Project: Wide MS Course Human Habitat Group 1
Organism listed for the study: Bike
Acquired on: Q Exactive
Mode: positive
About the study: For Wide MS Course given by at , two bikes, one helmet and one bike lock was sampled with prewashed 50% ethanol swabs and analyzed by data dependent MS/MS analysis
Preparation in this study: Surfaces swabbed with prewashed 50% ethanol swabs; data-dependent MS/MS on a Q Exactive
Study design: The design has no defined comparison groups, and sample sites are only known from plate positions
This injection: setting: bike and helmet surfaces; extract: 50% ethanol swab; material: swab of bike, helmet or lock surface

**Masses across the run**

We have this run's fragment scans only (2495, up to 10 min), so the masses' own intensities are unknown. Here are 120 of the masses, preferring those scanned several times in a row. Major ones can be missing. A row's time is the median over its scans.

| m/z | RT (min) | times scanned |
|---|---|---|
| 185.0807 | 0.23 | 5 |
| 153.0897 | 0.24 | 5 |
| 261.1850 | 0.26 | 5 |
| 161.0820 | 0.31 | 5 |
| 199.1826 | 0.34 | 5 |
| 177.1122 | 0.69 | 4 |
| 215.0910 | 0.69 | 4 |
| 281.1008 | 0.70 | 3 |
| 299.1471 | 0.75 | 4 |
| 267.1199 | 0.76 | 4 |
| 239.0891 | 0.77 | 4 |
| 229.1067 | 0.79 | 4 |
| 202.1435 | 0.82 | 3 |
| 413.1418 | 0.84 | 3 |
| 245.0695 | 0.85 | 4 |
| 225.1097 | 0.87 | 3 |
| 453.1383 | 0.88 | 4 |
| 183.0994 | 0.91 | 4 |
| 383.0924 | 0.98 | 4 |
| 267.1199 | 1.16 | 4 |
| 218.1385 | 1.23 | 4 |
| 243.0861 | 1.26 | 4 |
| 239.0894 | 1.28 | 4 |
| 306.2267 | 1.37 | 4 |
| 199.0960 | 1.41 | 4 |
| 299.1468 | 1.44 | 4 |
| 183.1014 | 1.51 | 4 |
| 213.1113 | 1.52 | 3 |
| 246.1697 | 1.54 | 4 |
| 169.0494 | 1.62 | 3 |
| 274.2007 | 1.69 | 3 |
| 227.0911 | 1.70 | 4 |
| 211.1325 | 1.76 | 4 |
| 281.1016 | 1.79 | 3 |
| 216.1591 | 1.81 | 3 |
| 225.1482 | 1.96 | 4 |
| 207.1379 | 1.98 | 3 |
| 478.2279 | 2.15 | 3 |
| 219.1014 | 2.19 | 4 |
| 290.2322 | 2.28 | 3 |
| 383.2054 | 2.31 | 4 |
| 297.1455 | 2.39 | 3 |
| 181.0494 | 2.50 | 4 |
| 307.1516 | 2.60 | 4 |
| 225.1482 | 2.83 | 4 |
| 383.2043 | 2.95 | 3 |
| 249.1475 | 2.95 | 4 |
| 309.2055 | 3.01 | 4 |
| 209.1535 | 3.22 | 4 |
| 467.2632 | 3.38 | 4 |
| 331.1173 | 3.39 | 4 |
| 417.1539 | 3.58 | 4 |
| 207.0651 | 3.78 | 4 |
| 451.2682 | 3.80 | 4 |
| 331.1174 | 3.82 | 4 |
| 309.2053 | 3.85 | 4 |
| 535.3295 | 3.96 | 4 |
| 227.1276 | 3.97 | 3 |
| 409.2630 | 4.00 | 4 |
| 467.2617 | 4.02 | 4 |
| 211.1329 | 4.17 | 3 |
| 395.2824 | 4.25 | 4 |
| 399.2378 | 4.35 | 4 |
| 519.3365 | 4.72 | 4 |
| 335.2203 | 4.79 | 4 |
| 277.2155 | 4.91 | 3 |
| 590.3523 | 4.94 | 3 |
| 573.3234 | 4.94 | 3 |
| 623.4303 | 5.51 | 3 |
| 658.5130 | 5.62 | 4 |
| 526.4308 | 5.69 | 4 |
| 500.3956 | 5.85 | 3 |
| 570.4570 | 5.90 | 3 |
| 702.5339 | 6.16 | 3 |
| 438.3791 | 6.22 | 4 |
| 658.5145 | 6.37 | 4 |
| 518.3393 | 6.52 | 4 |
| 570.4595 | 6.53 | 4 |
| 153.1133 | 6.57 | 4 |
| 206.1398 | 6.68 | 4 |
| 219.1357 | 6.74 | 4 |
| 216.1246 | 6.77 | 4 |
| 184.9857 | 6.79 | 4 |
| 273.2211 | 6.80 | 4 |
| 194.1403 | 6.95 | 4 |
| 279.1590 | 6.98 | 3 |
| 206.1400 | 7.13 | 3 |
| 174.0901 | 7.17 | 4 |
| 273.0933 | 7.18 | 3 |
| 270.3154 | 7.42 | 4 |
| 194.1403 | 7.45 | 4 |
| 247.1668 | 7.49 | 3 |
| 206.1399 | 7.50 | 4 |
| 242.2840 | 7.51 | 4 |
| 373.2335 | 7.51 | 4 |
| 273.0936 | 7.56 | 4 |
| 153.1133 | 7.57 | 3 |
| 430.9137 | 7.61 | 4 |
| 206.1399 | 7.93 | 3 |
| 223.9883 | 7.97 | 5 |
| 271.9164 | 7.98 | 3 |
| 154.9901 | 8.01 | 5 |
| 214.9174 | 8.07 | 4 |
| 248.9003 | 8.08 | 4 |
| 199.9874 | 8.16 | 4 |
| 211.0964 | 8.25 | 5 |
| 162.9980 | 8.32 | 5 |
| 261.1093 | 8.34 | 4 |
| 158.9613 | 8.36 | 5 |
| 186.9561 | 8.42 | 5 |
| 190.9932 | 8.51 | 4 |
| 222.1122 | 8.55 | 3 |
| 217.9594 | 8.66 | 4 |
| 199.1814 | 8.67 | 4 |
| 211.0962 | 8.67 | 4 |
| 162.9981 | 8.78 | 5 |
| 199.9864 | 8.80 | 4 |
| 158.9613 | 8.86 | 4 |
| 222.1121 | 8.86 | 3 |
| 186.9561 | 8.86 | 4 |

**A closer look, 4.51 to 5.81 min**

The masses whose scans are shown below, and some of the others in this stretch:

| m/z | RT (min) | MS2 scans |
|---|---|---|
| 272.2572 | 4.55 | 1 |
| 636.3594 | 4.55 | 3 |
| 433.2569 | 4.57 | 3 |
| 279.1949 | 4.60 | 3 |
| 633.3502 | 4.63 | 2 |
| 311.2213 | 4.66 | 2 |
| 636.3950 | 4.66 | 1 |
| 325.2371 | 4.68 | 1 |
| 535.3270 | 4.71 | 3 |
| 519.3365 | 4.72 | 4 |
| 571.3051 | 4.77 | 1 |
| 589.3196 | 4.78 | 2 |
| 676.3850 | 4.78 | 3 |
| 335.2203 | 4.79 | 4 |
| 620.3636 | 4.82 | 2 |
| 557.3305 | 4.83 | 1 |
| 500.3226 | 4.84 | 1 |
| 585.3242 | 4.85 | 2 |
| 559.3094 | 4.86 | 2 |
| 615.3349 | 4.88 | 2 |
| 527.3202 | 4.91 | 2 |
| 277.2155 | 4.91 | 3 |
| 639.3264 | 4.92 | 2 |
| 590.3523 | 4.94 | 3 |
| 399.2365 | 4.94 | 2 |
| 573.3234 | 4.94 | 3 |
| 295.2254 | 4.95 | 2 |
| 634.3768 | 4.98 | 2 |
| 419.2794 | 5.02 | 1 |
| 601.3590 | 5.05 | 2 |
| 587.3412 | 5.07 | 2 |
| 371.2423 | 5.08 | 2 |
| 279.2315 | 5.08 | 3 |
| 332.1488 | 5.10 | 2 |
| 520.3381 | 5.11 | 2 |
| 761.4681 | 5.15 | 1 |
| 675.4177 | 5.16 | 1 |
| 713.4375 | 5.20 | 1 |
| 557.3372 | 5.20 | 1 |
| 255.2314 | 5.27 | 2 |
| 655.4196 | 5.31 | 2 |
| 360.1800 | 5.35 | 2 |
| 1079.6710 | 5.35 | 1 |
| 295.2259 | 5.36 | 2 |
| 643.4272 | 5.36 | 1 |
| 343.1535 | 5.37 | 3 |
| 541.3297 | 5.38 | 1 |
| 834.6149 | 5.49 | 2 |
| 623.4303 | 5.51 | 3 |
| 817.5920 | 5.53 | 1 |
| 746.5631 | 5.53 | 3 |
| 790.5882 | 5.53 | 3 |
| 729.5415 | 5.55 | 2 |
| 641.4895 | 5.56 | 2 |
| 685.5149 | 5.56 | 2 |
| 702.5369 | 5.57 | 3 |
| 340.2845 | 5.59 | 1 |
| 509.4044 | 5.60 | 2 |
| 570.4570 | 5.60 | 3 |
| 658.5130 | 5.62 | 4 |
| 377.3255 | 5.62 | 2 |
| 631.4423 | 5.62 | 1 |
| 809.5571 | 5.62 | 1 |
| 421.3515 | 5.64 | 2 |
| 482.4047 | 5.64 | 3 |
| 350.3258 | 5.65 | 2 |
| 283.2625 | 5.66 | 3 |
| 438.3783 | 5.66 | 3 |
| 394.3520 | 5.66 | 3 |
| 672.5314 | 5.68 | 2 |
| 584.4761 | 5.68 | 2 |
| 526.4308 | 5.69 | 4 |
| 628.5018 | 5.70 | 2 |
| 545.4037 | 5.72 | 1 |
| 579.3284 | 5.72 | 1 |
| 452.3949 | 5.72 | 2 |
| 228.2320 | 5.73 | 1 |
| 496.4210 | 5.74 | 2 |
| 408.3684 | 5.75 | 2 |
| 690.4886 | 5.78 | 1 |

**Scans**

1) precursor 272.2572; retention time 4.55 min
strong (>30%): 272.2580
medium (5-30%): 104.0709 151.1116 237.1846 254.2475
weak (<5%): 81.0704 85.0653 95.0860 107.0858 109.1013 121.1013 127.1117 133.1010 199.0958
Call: Composition C16H34NO2+; not identified further. Estimated probability 1.00.
Annotated peaks:
  81.0704 C6H9+
  85.0653 C5H9O+ loss of C11H25NO
  95.0860 C7H11+
  104.0709 C4H10NO2+ loss of C12H24
  107.0858 C8H11+
  109.1013 C8H13+
  127.1117 C8H15O+ loss of C8H19NO
  254.2475 C16H32NO+ loss of H2O
  272.2580 C16H34NO2+ precursor

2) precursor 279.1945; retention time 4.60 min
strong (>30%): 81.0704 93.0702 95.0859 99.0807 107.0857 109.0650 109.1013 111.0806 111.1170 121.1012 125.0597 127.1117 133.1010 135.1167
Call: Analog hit: b-Caryophyllene oxide | C=C1CCC2OC2(C)CCC2C1CC2(C)C | [M+H]+ | delta +58.0055 | +C2H2O2. Formula C17H26O3, [M+H]+. The scaffold is a hypothesis.
Annotated peaks:
  81.0704 C6H9+ loss of C11H18O3
  93.0702 C7H9+ loss of C10H18O3
  95.0859 C7H11+ loss of C10H16O3
  107.0857 C8H11+ loss of C9H16O3
  109.0650 C7H9O+ loss of C10H18O2
  109.1013 C8H13+ loss of C9H14O3
  111.0806 C7H11O+ loss of C10H16O2
  111.1170 C8H15+ loss of C9H12O3
  125.0597 C7H9O2+ loss of C10H18O
  135.1167 C10H15+ loss of C7H12O3

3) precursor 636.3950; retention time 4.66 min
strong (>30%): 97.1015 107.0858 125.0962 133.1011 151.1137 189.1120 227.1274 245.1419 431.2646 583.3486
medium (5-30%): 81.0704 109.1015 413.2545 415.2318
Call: Composition C31H58NO12+; not identified further. Estimated probability 0.90.
Annotated peaks:
  81.0704 C6H9+
  97.1015 C7H13+
  107.0858 C8H11+
  109.1015 C8H13+
  189.1120 C9H17O4+
  227.1274 C12H19O4+
  245.1419 C15H19NO2+•
  413.2545 C22H37O7+
  415.2318 C21H35O8+
  431.2646 C22H39O8+
  583.3486 C31H51O10+ loss of 2 H2O + NH3

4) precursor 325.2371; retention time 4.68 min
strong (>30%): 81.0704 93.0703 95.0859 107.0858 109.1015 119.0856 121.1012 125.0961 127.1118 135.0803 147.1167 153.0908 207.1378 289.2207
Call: Likely formula C19H32O4 ([M+H]+, ion C19H33O4+). Estimated probability 0.90.
Annotated peaks:
  81.0704 C6H9+
  93.0703 C7H9+
  95.0859 C7H11+
  107.0858 C8H11+
  109.1015 C8H13+
  119.0856 C9H11+
  127.1118 C8H15O+ loss of C11H18O3
  147.1167 C11H15+ loss of C8H18O4
  207.1378 C13H19O2+ loss of C6H14O2

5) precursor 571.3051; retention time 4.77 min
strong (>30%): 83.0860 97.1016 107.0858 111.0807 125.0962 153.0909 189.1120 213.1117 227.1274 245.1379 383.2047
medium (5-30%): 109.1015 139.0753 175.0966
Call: The ion is best explained as C36H43O6+.
Annotated peaks:
  83.0860 C6H11+
  97.1016 C7H13+
  107.0858 C8H11+
  109.1015 C8H13+
  111.0807 C7H11O+
  139.0753 C8H11O2+
  175.0966 C8H15O4+
  189.1120 C9H17O4+
  213.1117 C11H17O4+
  227.1274 C12H19O4+
  245.1379 C12H21O5+

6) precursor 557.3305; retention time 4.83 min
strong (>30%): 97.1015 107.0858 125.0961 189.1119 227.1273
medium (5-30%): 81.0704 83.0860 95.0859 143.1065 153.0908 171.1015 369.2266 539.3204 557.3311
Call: Level 4: C29H49O10+.
Annotated peaks:
  81.0704 C6H9+
  83.0860 C6H11+
  95.0859 C7H11+
  97.1015 C7H13+
  107.0858 C8H11+
  143.1065 C8H15O2+
  171.1015 C9H15O3+
  189.1119 C9H17O4+
  227.1273 C12H19O4+
  369.2266 C20H33O6+ loss of C9H16O4
  539.3204 C29H47O9+ loss of H2O
  557.3311 C29H49O10+ precursor

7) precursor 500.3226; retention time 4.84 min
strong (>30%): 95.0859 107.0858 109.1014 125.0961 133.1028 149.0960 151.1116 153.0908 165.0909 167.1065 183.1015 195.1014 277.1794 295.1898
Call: Composition C26H46NO8+; not identified further. Estimated probability 0.98.
Annotated peaks:
  95.0859 C7H11+
  107.0858 C8H11+
  109.1014 C8H13+
  151.1116 C10H15O+
  165.0909 C10H13O2+
  167.1065 C10H15O2+
  183.1015 C10H15O3+
  195.1014 C11H15O3+
  277.1794 C17H25O3+
  295.1898 C17H27O4+

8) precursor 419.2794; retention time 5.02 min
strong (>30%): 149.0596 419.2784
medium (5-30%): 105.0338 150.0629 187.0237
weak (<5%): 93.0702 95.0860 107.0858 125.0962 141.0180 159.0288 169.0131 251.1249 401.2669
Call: Level 4: C25H39O5+.
Annotated peaks:
  105.0338 C7H5O+
  141.0180 C6H5O4+
  149.0596 C9H9O2+
  419.2784 C25H39O5+ precursor

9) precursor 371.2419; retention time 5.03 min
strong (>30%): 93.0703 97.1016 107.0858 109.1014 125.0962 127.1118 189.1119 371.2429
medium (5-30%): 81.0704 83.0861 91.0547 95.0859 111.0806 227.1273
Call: Tentative composition C20H35O6+. Estimated probability 0.88.
Annotated peaks:
  81.0704 C6H9+
  83.0861 C6H11+
  91.0547 C7H7+
  93.0703 C7H9+
  95.0859 C7H11+
  97.1016 C7H13+
  107.0858 C8H11+
  109.1014 C8H13+
  111.0806 C7H11O+
  127.1118 C8H15O+
  189.1119 C9H17O4+ loss of C11H18O2
  227.1273 C12H19O4+ loss of C8H16O2
  371.2429 C20H35O6+ precursor

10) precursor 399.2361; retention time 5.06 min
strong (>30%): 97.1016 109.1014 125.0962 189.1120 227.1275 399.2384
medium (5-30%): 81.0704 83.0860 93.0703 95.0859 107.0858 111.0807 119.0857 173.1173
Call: Composition C21H35O7+; not identified further. Possibly formed in the source. Estimated probability 0.94.
Annotated peaks:
  81.0704 C6H9+
  83.0860 C6H11+
  93.0703 C7H9+
  95.0859 C7H11+
  97.1016 C7H13+
  107.0858 C8H11+
  109.1014 C8H13+
  111.0807 C7H11O+
  119.0857 C9H11+
  173.1173 C9H17O3+
  189.1120 C9H17O4+
  227.1275 C12H19O4+ loss of C9H16O3
  399.2384 C21H35O7+ precursor

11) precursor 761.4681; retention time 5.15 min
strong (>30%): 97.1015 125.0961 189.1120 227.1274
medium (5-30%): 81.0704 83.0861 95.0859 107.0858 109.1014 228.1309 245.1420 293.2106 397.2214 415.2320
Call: By mass alone: 109.1014 C8H13+, 107.0858 C8H11+, 97.1015 C7H13+, 95.0859 C7H11+, 83.0861 C6H11+, 81.0704 C6H9+.

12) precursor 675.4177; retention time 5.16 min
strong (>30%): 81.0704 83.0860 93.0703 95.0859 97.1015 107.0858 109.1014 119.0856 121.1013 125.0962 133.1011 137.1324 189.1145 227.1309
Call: By mass alone: 137.1324 C10H17+, 119.0856 C9H11+, 109.1014 C8H13+, 107.0858 C8H11+, 97.1015 C7H13+, 95.0859 C7H11+, 93.0703 C7H9+, 83.0860 C6H11+, 81.0704 C6H9+.

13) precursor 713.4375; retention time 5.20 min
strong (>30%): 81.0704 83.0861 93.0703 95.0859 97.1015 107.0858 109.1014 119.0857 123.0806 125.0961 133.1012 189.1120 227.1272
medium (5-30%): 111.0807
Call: By mass alone: 119.0857 C9H11+, 111.0807 C7H11O+, 109.1014 C8H13+, 107.0858 C8H11+, 97.1015 C7H13+, 95.0859 C7H11+, 93.0703 C7H9+, 83.0861 C6H11+, 81.0704 C6H9+. Formula candidates: C38H66O10P+, score 0.49; C43H62NaO7+, score 0.09; C40H61N2O9+, score 0.08.

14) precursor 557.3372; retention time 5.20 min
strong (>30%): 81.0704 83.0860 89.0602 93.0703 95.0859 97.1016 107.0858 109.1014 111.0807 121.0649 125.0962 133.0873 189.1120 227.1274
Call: By mass alone: 121.0649 C8H9O+, 111.0807 C7H11O+, 109.1014 C8H13+, 107.0858 C8H11+, 97.1016 C7H13+, 95.0859 C7H11+, 93.0703 C7H9+, 89.0602 C4H9O2+, 83.0860 C6H11+, 81.0704 C6H9+. Often a marker: 89.0602 (polyethylene glycol unit); isomers are possible.

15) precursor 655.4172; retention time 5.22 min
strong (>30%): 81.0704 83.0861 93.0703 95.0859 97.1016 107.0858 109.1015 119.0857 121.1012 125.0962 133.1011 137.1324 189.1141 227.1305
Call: By mass alone: 137.1324 C10H17+, 119.0857 C9H11+, 109.1015 C8H13+, 107.0858 C8H11+, 97.1016 C7H13+, 95.0859 C7H11+, 93.0703 C7H9+, 83.0861 C6H11+, 81.0704 C6H9+. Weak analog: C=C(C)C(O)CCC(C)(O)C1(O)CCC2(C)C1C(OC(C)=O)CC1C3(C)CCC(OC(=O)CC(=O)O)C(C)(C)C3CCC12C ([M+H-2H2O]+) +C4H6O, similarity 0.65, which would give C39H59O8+.

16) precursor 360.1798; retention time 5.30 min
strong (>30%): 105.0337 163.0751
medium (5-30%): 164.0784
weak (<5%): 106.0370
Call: Tentatively Di(propylene glycol) dibenzoate, CC(COCC(C)OC(=O)c1ccccc1)OC(=O)c1ccccc1 (C20H22O5, [M+NH4]+). Estimated probability 0.63. Class: Benzene and substituted derivatives.
Annotated peaks:
  105.0337 C7H5O+
  163.0751 C10H11O2+ loss of C10H15NO3
Structure candidates for C20H22O5 [M+NH4]+, most likely first:
  Di(propylene glycol) dibenzoate, CC(COCC(C)OC(=O)c1ccccc1)OC(=O)c1ccccc1 0.63
  2-(2-benzoyloxypropoxy)propyl benzoate, CC(COC(=O)c1ccccc1)OCC(C)OC(=O)c1ccccc1 0.14
  2-(1-benzoyloxypropan-2-yloxy)propyl benzoate, CC(COC(=O)c1ccccc1)OC(C)COC(=O)c1ccccc1 0.06
  3-(3-benzoyloxypropoxy)propyl benzoate, O=C(OCCCOCCCOC(=O)c1ccccc1)c1ccccc1 0.04
  none of these 0.13

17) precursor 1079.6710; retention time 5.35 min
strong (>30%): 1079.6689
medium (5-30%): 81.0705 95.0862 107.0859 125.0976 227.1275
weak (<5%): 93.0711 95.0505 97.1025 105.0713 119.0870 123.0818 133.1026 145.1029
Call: By mass alone: 107.0859 C8H11+, 81.0705 C6H9+.

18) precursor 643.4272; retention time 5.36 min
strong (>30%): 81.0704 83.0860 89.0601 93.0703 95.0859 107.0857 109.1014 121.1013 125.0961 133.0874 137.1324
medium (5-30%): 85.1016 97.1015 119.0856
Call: By mass alone: 137.1324 C10H17+, 119.0856 C9H11+, 109.1014 C8H13+, 107.0857 C8H11+, 97.1015 C7H13+, 95.0859 C7H11+, 93.0703 C7H9+, 89.0601 C4H9O2+, 85.1016 C6H13+, 83.0860 C6H11+, 81.0704 C6H9+. Often a marker: 89.0601 (polyethylene glycol unit); isomers are possible.

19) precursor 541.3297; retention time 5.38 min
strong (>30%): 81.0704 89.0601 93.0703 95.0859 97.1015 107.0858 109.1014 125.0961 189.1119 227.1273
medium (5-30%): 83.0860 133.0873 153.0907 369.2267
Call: By mass alone: 109.1014 C8H13+, 107.0858 C8H11+, 97.1015 C7H13+, 95.0859 C7H11+, 93.0703 C7H9+, 89.0601 C4H9O2+, 83.0860 C6H11+, 81.0704 C6H9+. Often a marker: 89.0601 (polyethylene glycol unit); isomers are possible. Formula candidates: C29H50O7P+, score 0.08.

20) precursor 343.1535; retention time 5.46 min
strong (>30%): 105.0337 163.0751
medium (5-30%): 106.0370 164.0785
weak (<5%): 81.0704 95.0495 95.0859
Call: Appears at about the same time as scan 16, and together they fit one molecule, C20H22O5, as [M+NH4]+ there and [M+H]+ here. So this ion is probably C20H23O5+.
Annotated peaks:
  105.0337 C7H5O+
  163.0751 C10H11O2+ loss of C10H12O3

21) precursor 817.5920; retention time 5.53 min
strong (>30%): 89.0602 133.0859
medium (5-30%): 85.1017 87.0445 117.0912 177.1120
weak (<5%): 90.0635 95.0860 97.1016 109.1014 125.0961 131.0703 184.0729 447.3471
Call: Tentative composition C41H85O15+. Estimated probability 0.54.
Annotated peaks:
  85.1017 C6H13+
  87.0445 C4H7O2+
  89.0602 C4H9O2+
  95.0860 C7H11+
  97.1016 C7H13+
  117.0912 C6H13O2+
  131.0703 C6H11O3+
  177.1120 C8H17O4+
  447.3471 C28H47O4+
Structure candidates for C41H84O15 [M+H]+, most likely first:
  CCCCCCCCCCCCCOCCOCCOCCOCCOCCOCCOCCOCCOCCOCCOCCOCCOCCOCCO 0.43
  none of these 0.57

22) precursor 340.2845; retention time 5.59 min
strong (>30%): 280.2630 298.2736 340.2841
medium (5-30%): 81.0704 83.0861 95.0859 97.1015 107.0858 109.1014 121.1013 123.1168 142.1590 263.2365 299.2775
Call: Likely formula C20H37NO3 ([M+H]+, ion C20H38NO3+). Estimated probability 0.78. Class: Fatty Acyls.
Annotated peaks:
  81.0704 C6H9+
  83.0861 C6H11+
  95.0859 C7H11+
  97.1015 C7H13+
  107.0858 C8H11+
  109.1014 C8H13+
  123.1168 C9H15+
  142.1590 C9H20N+ loss of C11H18O3
  263.2365 C18H31O+ loss of C2H7NO2
  280.2630 C18H34NO+ loss of C2H4O2
  298.2736 C18H36NO2+ loss of C2H2O
  340.2841 C20H38NO3+ precursor

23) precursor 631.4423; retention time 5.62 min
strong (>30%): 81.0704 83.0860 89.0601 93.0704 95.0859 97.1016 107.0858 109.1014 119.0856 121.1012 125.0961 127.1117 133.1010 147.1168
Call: By mass alone: 147.1168 C11H15+, 127.1117 C8H15O+, 119.0856 C9H11+, 109.1014 C8H13+, 107.0858 C8H11+, 97.1016 C7H13+, 95.0859 C7H11+, 93.0704 C7H9+, 89.0601 C4H9O2+, 83.0860 C6H11+, 81.0704 C6H9+. Often a marker: 89.0601 (polyethylene glycol unit); isomers are possible. Formula candidates: C34H63O10+, score 0.36.

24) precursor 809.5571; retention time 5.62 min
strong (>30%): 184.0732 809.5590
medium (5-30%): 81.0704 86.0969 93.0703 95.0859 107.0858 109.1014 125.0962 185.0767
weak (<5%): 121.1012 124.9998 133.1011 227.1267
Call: By mass alone: 109.1014 C8H13+, 107.0858 C8H11+, 95.0859 C7H11+, 93.0703 C7H9+, 86.0969 C5H12N+, 81.0704 C6H9+.

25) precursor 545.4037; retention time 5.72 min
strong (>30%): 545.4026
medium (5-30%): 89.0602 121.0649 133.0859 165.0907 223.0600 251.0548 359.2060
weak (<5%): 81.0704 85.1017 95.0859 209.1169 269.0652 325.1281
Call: By mass alone: 121.0649 C8H9O+, 95.0859 C7H11+, 89.0602 C4H9O2+, 85.1017 C6H13+, 81.0704 C6H9+. Often a marker: 89.0602 (polyethylene glycol unit); isomers are possible.

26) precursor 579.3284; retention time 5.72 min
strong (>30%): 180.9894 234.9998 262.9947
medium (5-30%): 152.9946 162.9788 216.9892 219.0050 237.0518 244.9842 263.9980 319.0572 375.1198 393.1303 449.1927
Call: Tentative composition C28H52O10P+. Estimated probability 0.67.
Annotated peaks:
  152.9946 C3H6O5P+
  162.9788 C4H4O5P+
  180.9894 C4H6O6P+
  216.9892 C7H6O6P+
  219.0050 C7H8O6P+
  234.9998 C7H8O7P+
  237.0518 C8H14O6P+
  244.9842 C8H6O7P+
  262.9947 C8H8O8P+
  393.1303 C16H26O9P+ loss of C12H26O
  449.1927 C20H34O9P+ loss of C8H18O

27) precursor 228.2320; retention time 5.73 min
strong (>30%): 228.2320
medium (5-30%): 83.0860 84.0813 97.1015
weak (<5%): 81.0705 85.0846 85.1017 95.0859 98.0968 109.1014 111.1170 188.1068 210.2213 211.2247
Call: Likely formula C14H29NO ([M+H]+, ion C14H30NO+). Estimated probability 0.98.
Annotated peaks:
  81.0705 C6H9+
  83.0860 C6H11+ loss of C8H19NO
  84.0813 C5H10N+ loss of C9H20O
  85.1017 C6H13+ loss of C8H17NO
  95.0859 C7H11+
  97.1015 C7H13+ loss of C7H17NO
  98.0968 C6H12N+ loss of C8H18O
  109.1014 C8H13+
  111.1170 C8H15+ loss of C6H15NO
  210.2213 C14H28N+ loss of H2O
  228.2320 C14H30NO+ precursor
Structure candidates for C14H29NO [M+H]+, most likely first:
  N-tetradecylidenehydroxylamine, CCCCCCCCCCCCCC=NO 0.19
  none of these 0.81

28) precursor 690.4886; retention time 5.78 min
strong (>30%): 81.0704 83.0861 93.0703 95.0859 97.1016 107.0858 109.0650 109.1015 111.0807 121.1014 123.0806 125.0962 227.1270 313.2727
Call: By mass alone: 111.0807 C7H11O+, 109.1015 C8H13+, 109.0650 C7H9O+, 107.0858 C8H11+, 97.1016 C7H13+, 95.0859 C7H11+, 93.0703 C7H9+, 83.0861 C6H11+, 81.0704 C6H9+.

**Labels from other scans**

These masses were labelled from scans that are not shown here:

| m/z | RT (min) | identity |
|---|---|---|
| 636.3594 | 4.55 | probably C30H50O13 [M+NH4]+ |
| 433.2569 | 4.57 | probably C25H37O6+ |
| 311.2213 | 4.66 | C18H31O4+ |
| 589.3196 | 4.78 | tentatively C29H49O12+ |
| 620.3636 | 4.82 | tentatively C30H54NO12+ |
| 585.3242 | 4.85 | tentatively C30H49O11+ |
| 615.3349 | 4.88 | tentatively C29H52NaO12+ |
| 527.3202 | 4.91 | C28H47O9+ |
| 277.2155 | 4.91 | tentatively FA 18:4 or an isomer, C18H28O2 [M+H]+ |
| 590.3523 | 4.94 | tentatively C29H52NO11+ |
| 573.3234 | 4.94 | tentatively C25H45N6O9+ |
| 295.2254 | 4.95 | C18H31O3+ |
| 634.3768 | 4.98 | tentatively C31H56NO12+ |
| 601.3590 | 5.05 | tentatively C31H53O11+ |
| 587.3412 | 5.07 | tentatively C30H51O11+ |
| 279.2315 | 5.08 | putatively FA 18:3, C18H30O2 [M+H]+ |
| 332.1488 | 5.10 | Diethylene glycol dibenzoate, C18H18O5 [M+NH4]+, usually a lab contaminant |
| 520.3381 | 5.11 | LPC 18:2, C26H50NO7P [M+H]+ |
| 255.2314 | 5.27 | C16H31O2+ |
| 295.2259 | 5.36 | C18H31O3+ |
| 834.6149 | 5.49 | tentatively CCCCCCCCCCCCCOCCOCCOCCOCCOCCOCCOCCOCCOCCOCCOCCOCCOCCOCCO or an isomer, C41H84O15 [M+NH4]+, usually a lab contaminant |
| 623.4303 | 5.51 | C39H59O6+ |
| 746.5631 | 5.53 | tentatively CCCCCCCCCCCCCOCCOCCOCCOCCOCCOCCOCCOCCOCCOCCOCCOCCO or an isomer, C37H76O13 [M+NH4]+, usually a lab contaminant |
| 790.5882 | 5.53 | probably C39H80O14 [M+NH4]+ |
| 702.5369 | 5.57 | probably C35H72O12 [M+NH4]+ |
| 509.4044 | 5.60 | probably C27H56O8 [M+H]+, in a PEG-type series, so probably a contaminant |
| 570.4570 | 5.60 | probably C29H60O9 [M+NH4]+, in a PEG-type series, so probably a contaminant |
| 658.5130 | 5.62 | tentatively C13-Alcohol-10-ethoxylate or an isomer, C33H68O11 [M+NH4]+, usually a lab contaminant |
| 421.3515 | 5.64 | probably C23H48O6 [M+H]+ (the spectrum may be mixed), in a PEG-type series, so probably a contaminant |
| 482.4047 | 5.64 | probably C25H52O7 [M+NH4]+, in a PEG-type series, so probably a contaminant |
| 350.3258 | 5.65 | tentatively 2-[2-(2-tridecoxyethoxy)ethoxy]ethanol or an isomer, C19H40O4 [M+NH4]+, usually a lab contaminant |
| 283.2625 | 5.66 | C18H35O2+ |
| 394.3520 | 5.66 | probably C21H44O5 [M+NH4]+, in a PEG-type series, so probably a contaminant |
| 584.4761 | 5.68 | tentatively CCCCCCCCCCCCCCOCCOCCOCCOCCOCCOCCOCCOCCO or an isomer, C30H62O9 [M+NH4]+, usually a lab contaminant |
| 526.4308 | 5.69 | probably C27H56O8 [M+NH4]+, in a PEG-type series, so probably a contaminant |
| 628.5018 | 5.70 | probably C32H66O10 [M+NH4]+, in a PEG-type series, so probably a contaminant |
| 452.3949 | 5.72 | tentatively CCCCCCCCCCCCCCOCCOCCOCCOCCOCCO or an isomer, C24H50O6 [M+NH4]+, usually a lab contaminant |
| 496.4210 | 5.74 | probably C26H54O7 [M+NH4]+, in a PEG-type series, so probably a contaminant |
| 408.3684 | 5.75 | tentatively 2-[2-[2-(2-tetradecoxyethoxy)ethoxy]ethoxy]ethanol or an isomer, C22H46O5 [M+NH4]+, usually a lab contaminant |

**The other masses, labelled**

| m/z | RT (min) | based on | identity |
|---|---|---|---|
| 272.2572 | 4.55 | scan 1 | C16H34NO2+ |
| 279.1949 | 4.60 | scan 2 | probably C17H26O3 [M+H]+ |
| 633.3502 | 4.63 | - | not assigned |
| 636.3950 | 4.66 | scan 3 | C31H58NO12+ |
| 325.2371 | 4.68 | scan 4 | probably C19H32O4 [M+H]+ |
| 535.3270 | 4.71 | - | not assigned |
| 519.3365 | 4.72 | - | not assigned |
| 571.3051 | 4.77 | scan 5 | C36H43O6+ |
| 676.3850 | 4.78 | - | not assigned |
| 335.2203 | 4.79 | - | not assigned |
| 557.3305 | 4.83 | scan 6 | C29H49O10+ |
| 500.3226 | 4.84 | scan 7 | C26H46NO8+ |
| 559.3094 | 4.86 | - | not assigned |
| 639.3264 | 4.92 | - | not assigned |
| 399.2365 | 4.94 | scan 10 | C21H35O7+ |
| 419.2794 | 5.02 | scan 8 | C25H39O5+ |
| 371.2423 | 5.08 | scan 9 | tentatively C20H35O6+ |
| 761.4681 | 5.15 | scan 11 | not assigned |
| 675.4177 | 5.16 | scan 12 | not assigned |
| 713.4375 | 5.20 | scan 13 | not assigned |
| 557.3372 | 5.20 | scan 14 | not assigned |
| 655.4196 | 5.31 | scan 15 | not assigned |
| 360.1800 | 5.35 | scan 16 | tentatively Di(propylene glycol) dibenzoate, C20H22O5 [M+NH4]+, usually a lab contaminant |
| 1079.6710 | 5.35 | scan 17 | not assigned |
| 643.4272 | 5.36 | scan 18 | not assigned |
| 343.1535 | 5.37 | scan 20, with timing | probably [M+H]+ of the molecule that gives 360.1800 (tentatively Di(propylene glycol) dibenzoate), usually a lab contaminant |
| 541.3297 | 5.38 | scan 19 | not assigned |
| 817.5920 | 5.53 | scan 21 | tentatively C41H85O15+ |
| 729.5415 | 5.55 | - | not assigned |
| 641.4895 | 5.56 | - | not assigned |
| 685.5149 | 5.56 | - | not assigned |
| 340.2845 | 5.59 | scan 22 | probably C20H37NO3 [M+H]+ |
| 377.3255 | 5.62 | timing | probably [M+H]+ of the molecule that gives 394.3520 (C21H44O5), in a PEG-type series, so probably a contaminant |
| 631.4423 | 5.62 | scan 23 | not assigned |
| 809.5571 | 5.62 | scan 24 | not assigned |
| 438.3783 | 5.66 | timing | probably [M+NH4]+ of the molecule that gives 421.3515 (C23H48O6), in a PEG-type series, so probably a contaminant |
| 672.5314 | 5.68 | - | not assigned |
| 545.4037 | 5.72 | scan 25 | not assigned |
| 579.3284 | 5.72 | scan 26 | tentatively C28H52O10P+ |
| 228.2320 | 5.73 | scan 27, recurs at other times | probably C14H29NO [M+H]+ (perhaps background, or a peak's tail) |
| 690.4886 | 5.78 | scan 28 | not assigned |

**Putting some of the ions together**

- At 5.35 min, 2 masses probably come from one molecule, tentatively Di(propylene glycol) dibenzoate (C20H22O5), usually a lab contaminant: 360.1800 [M+NH4]+ and 343.1535 [M+H]+.
- At 5.64 min, 2 masses probably come from one molecule, C23H48O6, in a PEG-type series, so probably a contaminant: 421.3515 [M+H]+ and 438.3783 [M+NH4]+.
- At 5.66 min, 2 masses probably come from one molecule, C21H44O5, in a PEG-type series, so probably a contaminant: 394.3520 [M+NH4]+ and 377.3255 [M+H]+.